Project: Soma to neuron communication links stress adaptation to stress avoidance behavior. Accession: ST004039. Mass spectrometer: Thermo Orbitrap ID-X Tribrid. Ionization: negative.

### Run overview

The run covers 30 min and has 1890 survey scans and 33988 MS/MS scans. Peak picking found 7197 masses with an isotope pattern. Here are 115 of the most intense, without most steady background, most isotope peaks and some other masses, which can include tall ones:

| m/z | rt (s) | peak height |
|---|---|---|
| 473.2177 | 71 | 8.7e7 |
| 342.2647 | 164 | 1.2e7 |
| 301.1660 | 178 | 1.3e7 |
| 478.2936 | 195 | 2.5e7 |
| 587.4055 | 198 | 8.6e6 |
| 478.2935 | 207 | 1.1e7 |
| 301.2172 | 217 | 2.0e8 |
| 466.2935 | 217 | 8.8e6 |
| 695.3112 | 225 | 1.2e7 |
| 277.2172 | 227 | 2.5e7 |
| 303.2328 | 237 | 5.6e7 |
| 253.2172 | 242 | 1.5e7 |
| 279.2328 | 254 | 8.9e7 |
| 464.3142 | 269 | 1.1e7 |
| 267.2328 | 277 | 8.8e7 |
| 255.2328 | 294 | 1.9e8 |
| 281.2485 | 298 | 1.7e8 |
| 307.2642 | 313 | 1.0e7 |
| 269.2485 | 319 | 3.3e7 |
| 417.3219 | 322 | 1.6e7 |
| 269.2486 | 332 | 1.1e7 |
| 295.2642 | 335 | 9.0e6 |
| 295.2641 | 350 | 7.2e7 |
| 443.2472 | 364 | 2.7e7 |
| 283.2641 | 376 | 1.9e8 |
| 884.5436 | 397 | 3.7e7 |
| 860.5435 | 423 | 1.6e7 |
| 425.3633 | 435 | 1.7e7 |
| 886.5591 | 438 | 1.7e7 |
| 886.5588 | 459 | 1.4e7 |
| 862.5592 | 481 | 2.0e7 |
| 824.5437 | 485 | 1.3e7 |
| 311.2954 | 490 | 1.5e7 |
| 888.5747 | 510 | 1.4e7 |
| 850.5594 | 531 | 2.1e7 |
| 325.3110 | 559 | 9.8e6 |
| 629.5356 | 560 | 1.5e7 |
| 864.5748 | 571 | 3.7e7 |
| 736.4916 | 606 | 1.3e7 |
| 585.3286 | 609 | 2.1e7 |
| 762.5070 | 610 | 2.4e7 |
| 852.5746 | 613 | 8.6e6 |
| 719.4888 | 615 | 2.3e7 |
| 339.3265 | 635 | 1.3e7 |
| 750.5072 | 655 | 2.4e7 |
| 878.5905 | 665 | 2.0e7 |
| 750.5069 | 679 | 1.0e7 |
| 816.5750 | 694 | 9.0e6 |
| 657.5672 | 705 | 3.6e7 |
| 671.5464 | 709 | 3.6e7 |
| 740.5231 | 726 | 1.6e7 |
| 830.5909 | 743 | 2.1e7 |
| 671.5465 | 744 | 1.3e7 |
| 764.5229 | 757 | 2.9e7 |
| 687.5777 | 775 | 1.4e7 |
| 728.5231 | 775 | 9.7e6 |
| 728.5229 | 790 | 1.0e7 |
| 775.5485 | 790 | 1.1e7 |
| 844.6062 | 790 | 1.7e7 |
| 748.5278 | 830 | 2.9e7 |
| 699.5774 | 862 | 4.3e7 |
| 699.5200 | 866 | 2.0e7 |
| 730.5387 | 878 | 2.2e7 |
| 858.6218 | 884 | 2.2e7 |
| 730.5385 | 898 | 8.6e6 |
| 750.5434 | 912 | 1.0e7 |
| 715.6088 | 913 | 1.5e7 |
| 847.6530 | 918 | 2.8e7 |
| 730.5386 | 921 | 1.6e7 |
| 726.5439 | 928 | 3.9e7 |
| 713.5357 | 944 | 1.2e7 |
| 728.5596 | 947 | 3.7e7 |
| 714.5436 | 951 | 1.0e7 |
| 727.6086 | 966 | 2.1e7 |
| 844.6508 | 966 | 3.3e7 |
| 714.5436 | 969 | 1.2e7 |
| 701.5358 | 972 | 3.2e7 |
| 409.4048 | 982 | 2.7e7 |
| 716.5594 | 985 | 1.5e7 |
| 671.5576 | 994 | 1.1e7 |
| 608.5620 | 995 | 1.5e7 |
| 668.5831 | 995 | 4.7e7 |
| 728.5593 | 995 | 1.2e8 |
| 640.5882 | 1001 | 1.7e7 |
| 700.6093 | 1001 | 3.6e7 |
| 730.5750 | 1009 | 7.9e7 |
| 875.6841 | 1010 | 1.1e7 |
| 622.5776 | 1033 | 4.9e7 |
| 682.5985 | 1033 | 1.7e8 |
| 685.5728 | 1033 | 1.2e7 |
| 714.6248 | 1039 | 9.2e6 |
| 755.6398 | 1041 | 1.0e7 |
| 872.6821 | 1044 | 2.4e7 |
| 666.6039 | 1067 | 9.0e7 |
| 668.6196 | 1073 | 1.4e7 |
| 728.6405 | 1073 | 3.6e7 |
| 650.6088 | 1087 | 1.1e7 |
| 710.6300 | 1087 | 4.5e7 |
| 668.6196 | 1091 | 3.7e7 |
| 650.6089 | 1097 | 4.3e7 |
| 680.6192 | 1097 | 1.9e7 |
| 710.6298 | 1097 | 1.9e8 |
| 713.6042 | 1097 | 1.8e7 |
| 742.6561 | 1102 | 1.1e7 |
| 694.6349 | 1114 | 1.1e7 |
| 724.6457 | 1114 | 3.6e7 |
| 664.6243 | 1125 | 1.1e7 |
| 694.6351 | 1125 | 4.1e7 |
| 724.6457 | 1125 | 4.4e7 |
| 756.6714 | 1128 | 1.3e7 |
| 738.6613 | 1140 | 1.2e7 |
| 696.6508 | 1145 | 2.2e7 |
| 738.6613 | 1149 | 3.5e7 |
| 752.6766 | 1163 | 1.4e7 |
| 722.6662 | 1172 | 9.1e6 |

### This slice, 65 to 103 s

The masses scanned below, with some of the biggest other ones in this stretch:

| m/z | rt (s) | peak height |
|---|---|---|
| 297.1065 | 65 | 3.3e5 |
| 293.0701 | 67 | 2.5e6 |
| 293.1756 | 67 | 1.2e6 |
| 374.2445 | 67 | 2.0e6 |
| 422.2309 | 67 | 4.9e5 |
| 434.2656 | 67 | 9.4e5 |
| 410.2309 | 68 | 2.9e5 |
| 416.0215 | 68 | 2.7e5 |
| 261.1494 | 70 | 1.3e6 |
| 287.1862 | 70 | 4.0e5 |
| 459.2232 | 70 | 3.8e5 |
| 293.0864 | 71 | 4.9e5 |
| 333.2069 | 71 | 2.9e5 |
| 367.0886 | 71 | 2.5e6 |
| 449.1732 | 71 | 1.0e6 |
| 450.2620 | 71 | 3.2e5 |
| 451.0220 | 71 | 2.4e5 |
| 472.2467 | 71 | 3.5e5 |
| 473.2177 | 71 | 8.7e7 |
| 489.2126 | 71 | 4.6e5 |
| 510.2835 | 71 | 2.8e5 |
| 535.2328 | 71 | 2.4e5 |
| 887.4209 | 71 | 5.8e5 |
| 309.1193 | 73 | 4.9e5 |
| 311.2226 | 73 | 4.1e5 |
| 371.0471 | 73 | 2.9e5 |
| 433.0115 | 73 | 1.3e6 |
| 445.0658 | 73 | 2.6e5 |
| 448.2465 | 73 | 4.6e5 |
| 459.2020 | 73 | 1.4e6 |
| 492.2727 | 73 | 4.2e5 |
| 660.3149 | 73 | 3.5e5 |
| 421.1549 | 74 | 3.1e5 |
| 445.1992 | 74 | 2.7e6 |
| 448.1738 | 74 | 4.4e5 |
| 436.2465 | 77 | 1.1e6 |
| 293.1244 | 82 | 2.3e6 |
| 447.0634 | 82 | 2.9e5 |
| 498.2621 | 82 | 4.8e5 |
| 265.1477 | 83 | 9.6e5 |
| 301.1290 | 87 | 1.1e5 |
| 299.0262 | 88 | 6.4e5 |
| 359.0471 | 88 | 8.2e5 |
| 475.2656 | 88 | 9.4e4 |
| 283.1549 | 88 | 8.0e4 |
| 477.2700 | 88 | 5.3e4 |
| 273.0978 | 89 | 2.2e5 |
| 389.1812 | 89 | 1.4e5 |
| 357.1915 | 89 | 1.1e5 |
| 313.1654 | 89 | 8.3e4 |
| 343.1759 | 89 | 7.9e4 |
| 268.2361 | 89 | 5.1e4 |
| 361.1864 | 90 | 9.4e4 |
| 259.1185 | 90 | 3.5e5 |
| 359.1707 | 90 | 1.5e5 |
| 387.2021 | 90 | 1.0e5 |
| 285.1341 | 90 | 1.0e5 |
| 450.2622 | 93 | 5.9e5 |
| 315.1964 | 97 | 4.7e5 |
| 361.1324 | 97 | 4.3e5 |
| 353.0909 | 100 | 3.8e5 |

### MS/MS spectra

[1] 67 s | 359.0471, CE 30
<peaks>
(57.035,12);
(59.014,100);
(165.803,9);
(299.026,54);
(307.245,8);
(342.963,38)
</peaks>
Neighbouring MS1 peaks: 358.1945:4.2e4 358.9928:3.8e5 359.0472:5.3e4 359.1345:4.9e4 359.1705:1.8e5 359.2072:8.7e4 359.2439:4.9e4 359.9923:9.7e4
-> Precursor loses C2H4O2 to 299.026. The spectrum may be mixed.

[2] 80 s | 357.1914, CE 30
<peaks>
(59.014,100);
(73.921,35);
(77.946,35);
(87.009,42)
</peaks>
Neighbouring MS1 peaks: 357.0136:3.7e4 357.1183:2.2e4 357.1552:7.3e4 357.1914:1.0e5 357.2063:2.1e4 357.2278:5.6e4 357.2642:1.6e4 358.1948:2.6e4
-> Ion formula C18H29O7-; adduct and structure open.
Peak formulas, by exact mass:
m/z 59.014 C2H3O2-
m/z 87.009 C3H3O3-

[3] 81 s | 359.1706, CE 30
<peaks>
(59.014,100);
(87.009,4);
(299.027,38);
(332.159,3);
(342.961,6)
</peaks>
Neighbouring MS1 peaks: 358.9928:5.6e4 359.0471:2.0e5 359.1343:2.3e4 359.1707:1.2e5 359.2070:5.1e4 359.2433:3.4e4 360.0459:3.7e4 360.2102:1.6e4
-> Ion formula probably C17H27O8-. A better scan would help confirm this. The spectrum may be mixed.
Peak formulas, by exact mass:
m/z 59.014 C2H3O2-
m/z 87.009 C3H3O3-

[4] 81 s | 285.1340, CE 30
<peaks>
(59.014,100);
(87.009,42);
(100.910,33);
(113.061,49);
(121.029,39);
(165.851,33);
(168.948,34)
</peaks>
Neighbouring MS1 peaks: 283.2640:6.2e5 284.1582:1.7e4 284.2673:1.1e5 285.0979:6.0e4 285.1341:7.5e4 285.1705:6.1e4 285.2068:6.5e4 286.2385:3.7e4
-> Ion formula C14H21O6-; adduct and structure open.
Peak formulas, by exact mass:
m/z 59.014 C2H3O2-
m/z 87.009 C3H3O3-
m/z 113.061 C6H9O2-
m/z 121.029 C7H5O2-

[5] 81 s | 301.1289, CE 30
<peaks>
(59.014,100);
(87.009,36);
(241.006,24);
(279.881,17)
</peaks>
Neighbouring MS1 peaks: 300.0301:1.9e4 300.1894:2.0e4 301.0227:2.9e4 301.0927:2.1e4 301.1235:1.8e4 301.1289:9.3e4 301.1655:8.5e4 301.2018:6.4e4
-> Ion formula C14H21O7-; adduct and structure open.
Peak formulas, by exact mass:
m/z 59.014 C2H3O2-
m/z 87.009 C3H3O3-

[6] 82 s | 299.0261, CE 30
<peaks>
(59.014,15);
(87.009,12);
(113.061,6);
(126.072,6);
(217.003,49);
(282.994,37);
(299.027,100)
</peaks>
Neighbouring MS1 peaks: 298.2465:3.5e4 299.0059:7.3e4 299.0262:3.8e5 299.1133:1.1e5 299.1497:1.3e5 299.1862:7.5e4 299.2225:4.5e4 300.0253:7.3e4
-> Unknown. The spectrum may be mixed.

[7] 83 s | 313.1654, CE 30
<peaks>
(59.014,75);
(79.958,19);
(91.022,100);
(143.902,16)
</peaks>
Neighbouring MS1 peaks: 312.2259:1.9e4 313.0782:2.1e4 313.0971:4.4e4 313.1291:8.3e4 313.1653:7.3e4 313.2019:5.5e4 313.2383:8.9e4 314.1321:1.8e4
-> Ion formula probably C16H25O6-. A better scan would help confirm this. Some main peaks are unassigned, so the spectrum may be mixed. The spectrum may be mixed.

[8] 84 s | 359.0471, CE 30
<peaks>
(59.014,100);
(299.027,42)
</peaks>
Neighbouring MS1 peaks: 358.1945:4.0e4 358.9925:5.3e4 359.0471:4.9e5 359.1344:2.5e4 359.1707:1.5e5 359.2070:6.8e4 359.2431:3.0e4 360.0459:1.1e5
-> Ranked ion formulas (unconfirmed): C22H12ClO3- 0.21; C14H16ClN2O5S- 0.10. Precursor loses C2H4O2 to 299.027.

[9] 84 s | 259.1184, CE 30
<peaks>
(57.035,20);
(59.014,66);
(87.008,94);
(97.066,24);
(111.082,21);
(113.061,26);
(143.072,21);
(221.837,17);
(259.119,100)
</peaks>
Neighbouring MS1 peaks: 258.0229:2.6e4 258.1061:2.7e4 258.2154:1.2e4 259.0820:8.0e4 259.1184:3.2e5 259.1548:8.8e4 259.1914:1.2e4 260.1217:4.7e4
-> Ion formula C12H19O6-; adduct and structure open.
Peak formulas, by exact mass:
m/z 57.035 C3H5O-
m/z 59.014 C2H3O2-
m/z 87.008 C3H3O3-
m/z 97.066 C6H9O-
m/z 111.082 C7H11O-
m/z 113.061 C6H9O2-
m/z 143.072 C7H11O3-
m/z 259.119 C12H19O6- precursor

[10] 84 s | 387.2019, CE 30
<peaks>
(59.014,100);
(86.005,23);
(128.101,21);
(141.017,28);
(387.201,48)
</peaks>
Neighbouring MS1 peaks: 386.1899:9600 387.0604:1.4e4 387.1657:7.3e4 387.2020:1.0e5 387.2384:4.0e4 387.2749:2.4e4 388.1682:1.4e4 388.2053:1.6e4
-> Ion formula probably C19H31O8-. The spectrum may be mixed.
Peak formulas, by exact mass:
m/z 59.014 C2H3O2-
m/z 387.201 C19H31O8- precursor

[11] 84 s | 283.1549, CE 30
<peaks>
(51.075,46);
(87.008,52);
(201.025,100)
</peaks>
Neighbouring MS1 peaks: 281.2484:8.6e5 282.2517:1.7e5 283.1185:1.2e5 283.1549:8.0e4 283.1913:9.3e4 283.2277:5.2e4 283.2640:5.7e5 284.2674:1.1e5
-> Ion formula probably C15H23O5-. The spectrum may be mixed.

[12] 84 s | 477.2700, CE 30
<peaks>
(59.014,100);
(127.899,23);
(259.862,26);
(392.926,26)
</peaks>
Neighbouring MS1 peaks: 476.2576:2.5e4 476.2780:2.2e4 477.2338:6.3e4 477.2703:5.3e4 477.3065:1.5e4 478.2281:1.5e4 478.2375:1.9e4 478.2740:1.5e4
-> Ion formula probably C23H41O10-. Another ion of the same compound would help confirm this. The spectrum may be mixed.
Peak formulas, by exact mass:
m/z 59.014 C2H3O2-

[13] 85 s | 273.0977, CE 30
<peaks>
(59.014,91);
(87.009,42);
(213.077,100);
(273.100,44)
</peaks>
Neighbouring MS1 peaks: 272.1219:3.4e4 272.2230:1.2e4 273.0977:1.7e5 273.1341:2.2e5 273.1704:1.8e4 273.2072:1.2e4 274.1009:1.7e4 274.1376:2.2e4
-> Ion formula C12H17O7-; adduct and structure open.
Peak formulas, by exact mass:
m/z 59.014 C2H3O2-
m/z 87.009 C3H3O3-
m/z 213.077 C10H13O5- loss of C2H4O2
m/z 273.100 C12H17O7- precursor

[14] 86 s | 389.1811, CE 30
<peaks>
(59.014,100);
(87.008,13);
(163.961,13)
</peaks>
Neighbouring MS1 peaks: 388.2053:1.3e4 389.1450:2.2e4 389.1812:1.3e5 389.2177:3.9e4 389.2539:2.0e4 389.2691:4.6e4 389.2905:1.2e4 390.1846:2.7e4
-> Ion formula C18H29O9-; adduct and structure open.
Peak formulas, by exact mass:
m/z 59.014 C2H3O2-
m/z 87.008 C3H3O3-

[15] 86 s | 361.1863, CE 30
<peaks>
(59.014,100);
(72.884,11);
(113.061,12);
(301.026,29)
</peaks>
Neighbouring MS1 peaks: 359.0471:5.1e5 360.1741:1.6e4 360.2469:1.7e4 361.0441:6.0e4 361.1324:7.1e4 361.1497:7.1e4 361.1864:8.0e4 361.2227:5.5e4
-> Ion formula C17H29O8-; adduct and structure open.
Peak formulas, by exact mass:
m/z 59.014 C2H3O2-
m/z 113.061 C6H9O2-

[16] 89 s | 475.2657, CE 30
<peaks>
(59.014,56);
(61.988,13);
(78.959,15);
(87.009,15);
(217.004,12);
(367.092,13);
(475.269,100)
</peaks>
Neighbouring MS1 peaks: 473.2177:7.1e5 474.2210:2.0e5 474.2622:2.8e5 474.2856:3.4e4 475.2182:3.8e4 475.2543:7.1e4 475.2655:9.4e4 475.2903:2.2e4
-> Unassigned. The spectrum may be mixed.

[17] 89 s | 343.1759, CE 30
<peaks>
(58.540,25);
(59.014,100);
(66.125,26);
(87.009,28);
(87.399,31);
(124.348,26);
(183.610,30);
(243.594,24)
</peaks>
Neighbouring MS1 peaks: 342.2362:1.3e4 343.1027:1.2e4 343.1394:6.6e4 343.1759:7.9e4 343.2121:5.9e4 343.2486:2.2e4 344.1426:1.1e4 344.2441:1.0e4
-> Ion formula C17H27O7-; adduct and structure open. Some main peaks are unassigned, so the spectrum may be mixed. The spectrum may be mixed.

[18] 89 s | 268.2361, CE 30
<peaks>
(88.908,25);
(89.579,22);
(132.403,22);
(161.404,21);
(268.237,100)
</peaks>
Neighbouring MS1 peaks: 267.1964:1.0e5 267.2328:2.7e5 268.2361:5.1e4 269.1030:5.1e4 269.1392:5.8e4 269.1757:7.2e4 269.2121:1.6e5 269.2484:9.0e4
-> Ion formula probably C17H31O2-. What was isolated is the M+1 isotope of that ion.

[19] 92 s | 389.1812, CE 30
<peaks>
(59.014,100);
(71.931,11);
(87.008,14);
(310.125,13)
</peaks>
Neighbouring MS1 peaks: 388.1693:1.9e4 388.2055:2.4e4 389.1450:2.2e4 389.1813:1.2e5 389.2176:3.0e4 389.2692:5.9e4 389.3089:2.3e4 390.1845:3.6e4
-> Ion formula C18H29O9-; adduct and structure open.
Peak formulas, by exact mass:
m/z 59.014 C2H3O2-
m/z 87.008 C3H3O3-

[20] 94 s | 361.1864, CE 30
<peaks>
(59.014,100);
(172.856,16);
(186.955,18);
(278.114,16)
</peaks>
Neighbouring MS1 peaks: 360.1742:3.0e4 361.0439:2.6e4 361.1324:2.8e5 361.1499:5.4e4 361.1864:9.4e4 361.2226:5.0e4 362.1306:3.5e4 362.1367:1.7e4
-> Ion formula C17H29O8-; adduct and structure open.
Peak formulas, by exact mass:
m/z 59.014 C2H3O2-

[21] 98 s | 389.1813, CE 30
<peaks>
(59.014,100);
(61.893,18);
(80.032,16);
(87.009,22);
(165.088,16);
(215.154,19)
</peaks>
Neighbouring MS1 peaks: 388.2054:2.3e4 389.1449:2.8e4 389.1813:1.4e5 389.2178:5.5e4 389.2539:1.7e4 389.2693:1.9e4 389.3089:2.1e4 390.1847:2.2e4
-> Ion formula probably C18H29O9-. The spectrum may be mixed.
Peak formulas, by exact mass:
m/z 59.014 C2H3O2-
m/z 87.009 C3H3O3-

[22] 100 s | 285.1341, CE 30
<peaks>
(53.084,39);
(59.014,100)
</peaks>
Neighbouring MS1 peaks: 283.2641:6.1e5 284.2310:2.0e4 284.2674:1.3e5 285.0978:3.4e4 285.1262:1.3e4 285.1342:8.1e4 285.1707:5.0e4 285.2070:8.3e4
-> Ion formula C14H21O6-; adduct and structure open. A better scan would help confirm this. The spectrum may be mixed.
Peak formulas, by exact mass:
m/z 59.014 C2H3O2-

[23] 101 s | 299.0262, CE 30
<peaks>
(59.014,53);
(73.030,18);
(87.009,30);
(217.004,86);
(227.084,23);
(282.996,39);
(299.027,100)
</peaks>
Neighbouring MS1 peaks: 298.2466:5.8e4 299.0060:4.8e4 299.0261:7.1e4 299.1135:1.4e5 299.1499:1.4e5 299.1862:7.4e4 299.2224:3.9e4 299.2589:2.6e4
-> Unknown. The spectrum may be mixed.

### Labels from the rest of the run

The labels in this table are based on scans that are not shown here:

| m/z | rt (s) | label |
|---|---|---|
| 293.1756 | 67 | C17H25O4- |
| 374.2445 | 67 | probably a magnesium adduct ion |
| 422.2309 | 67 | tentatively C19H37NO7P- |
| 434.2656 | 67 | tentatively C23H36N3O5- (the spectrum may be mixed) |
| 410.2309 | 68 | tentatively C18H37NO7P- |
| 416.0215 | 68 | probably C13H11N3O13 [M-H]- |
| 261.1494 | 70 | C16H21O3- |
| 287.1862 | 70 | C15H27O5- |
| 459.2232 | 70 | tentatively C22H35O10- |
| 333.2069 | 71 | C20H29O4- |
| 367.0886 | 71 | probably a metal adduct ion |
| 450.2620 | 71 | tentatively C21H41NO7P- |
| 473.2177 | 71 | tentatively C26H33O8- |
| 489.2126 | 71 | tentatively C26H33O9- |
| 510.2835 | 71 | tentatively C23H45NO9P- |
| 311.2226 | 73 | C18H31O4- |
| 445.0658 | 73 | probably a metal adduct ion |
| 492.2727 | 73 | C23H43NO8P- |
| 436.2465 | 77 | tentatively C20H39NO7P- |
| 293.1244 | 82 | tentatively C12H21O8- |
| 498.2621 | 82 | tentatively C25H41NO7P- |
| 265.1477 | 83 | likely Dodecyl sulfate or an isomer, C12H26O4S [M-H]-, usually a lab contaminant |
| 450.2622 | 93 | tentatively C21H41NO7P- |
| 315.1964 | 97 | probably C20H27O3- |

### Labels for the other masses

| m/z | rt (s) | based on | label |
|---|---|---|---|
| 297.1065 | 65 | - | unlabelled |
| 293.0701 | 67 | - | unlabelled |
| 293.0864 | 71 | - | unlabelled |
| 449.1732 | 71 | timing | probably [M+Cl]- of the molecule that gives 473.2177 (tentatively C24H30O6) |
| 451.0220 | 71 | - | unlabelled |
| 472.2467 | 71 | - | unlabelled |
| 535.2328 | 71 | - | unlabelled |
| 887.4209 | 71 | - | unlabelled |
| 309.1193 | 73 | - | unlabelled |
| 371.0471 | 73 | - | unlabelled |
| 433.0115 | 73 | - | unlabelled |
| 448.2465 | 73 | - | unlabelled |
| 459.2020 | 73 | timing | probably [M+HCOO]- of the molecule that gives 473.2177 (tentatively C24H30O6) |
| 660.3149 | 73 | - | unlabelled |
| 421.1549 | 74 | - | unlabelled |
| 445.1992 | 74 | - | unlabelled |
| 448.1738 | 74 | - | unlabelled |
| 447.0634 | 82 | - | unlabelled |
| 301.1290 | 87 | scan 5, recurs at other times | C14H21O7- (perhaps background, or a peak's tail) |
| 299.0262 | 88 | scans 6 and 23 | unlabelled |
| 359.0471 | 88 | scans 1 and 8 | unlabelled |
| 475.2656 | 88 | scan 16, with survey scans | probably an isotope peak of 474.2621 |
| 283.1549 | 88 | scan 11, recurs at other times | tentatively C15H23O5- (the spectrum may be mixed) (perhaps background, or a peak's tail) |
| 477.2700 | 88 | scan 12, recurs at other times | tentatively C23H41O10- (the spectrum may be mixed) (perhaps background, or a peak's tail) |
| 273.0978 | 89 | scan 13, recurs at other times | C12H17O7- (perhaps background, or a peak's tail) |
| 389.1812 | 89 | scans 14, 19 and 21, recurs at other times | C18H29O9- (perhaps background, or a peak's tail) |
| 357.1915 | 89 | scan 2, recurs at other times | C18H29O7- (perhaps background, or a peak's tail) |
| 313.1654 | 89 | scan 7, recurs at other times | tentatively C16H25O6- (the spectrum may be mixed) (perhaps background, or a peak's tail) |
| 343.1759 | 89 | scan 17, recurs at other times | probably C17H27O7- (the spectrum may be mixed) (perhaps background, or a peak's tail) |
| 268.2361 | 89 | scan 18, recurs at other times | perhaps an isotope peak of C17H31O2- (perhaps background, or a peak's tail) |
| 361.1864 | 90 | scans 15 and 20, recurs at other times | C17H29O8- (perhaps background, or a peak's tail) |
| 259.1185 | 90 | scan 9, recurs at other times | C12H19O6- (perhaps background, or a peak's tail) |
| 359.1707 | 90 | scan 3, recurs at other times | tentatively C17H27O8- (the spectrum may be mixed) (perhaps background, or a peak's tail) |
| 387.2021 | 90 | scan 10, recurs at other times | tentatively C19H31O8- (the spectrum may be mixed) (perhaps background, or a peak's tail) |
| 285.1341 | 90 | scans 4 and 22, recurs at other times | C14H21O6- (perhaps background, or a peak's tail) |
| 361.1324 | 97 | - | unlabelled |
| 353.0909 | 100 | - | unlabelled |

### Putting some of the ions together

- At 71 s, 3 masses probably come from one molecule, C24H30O6: 473.2177 [M+CH3COO]-, 459.2020 [M+HCOO]- and 449.1732 [M+Cl]-.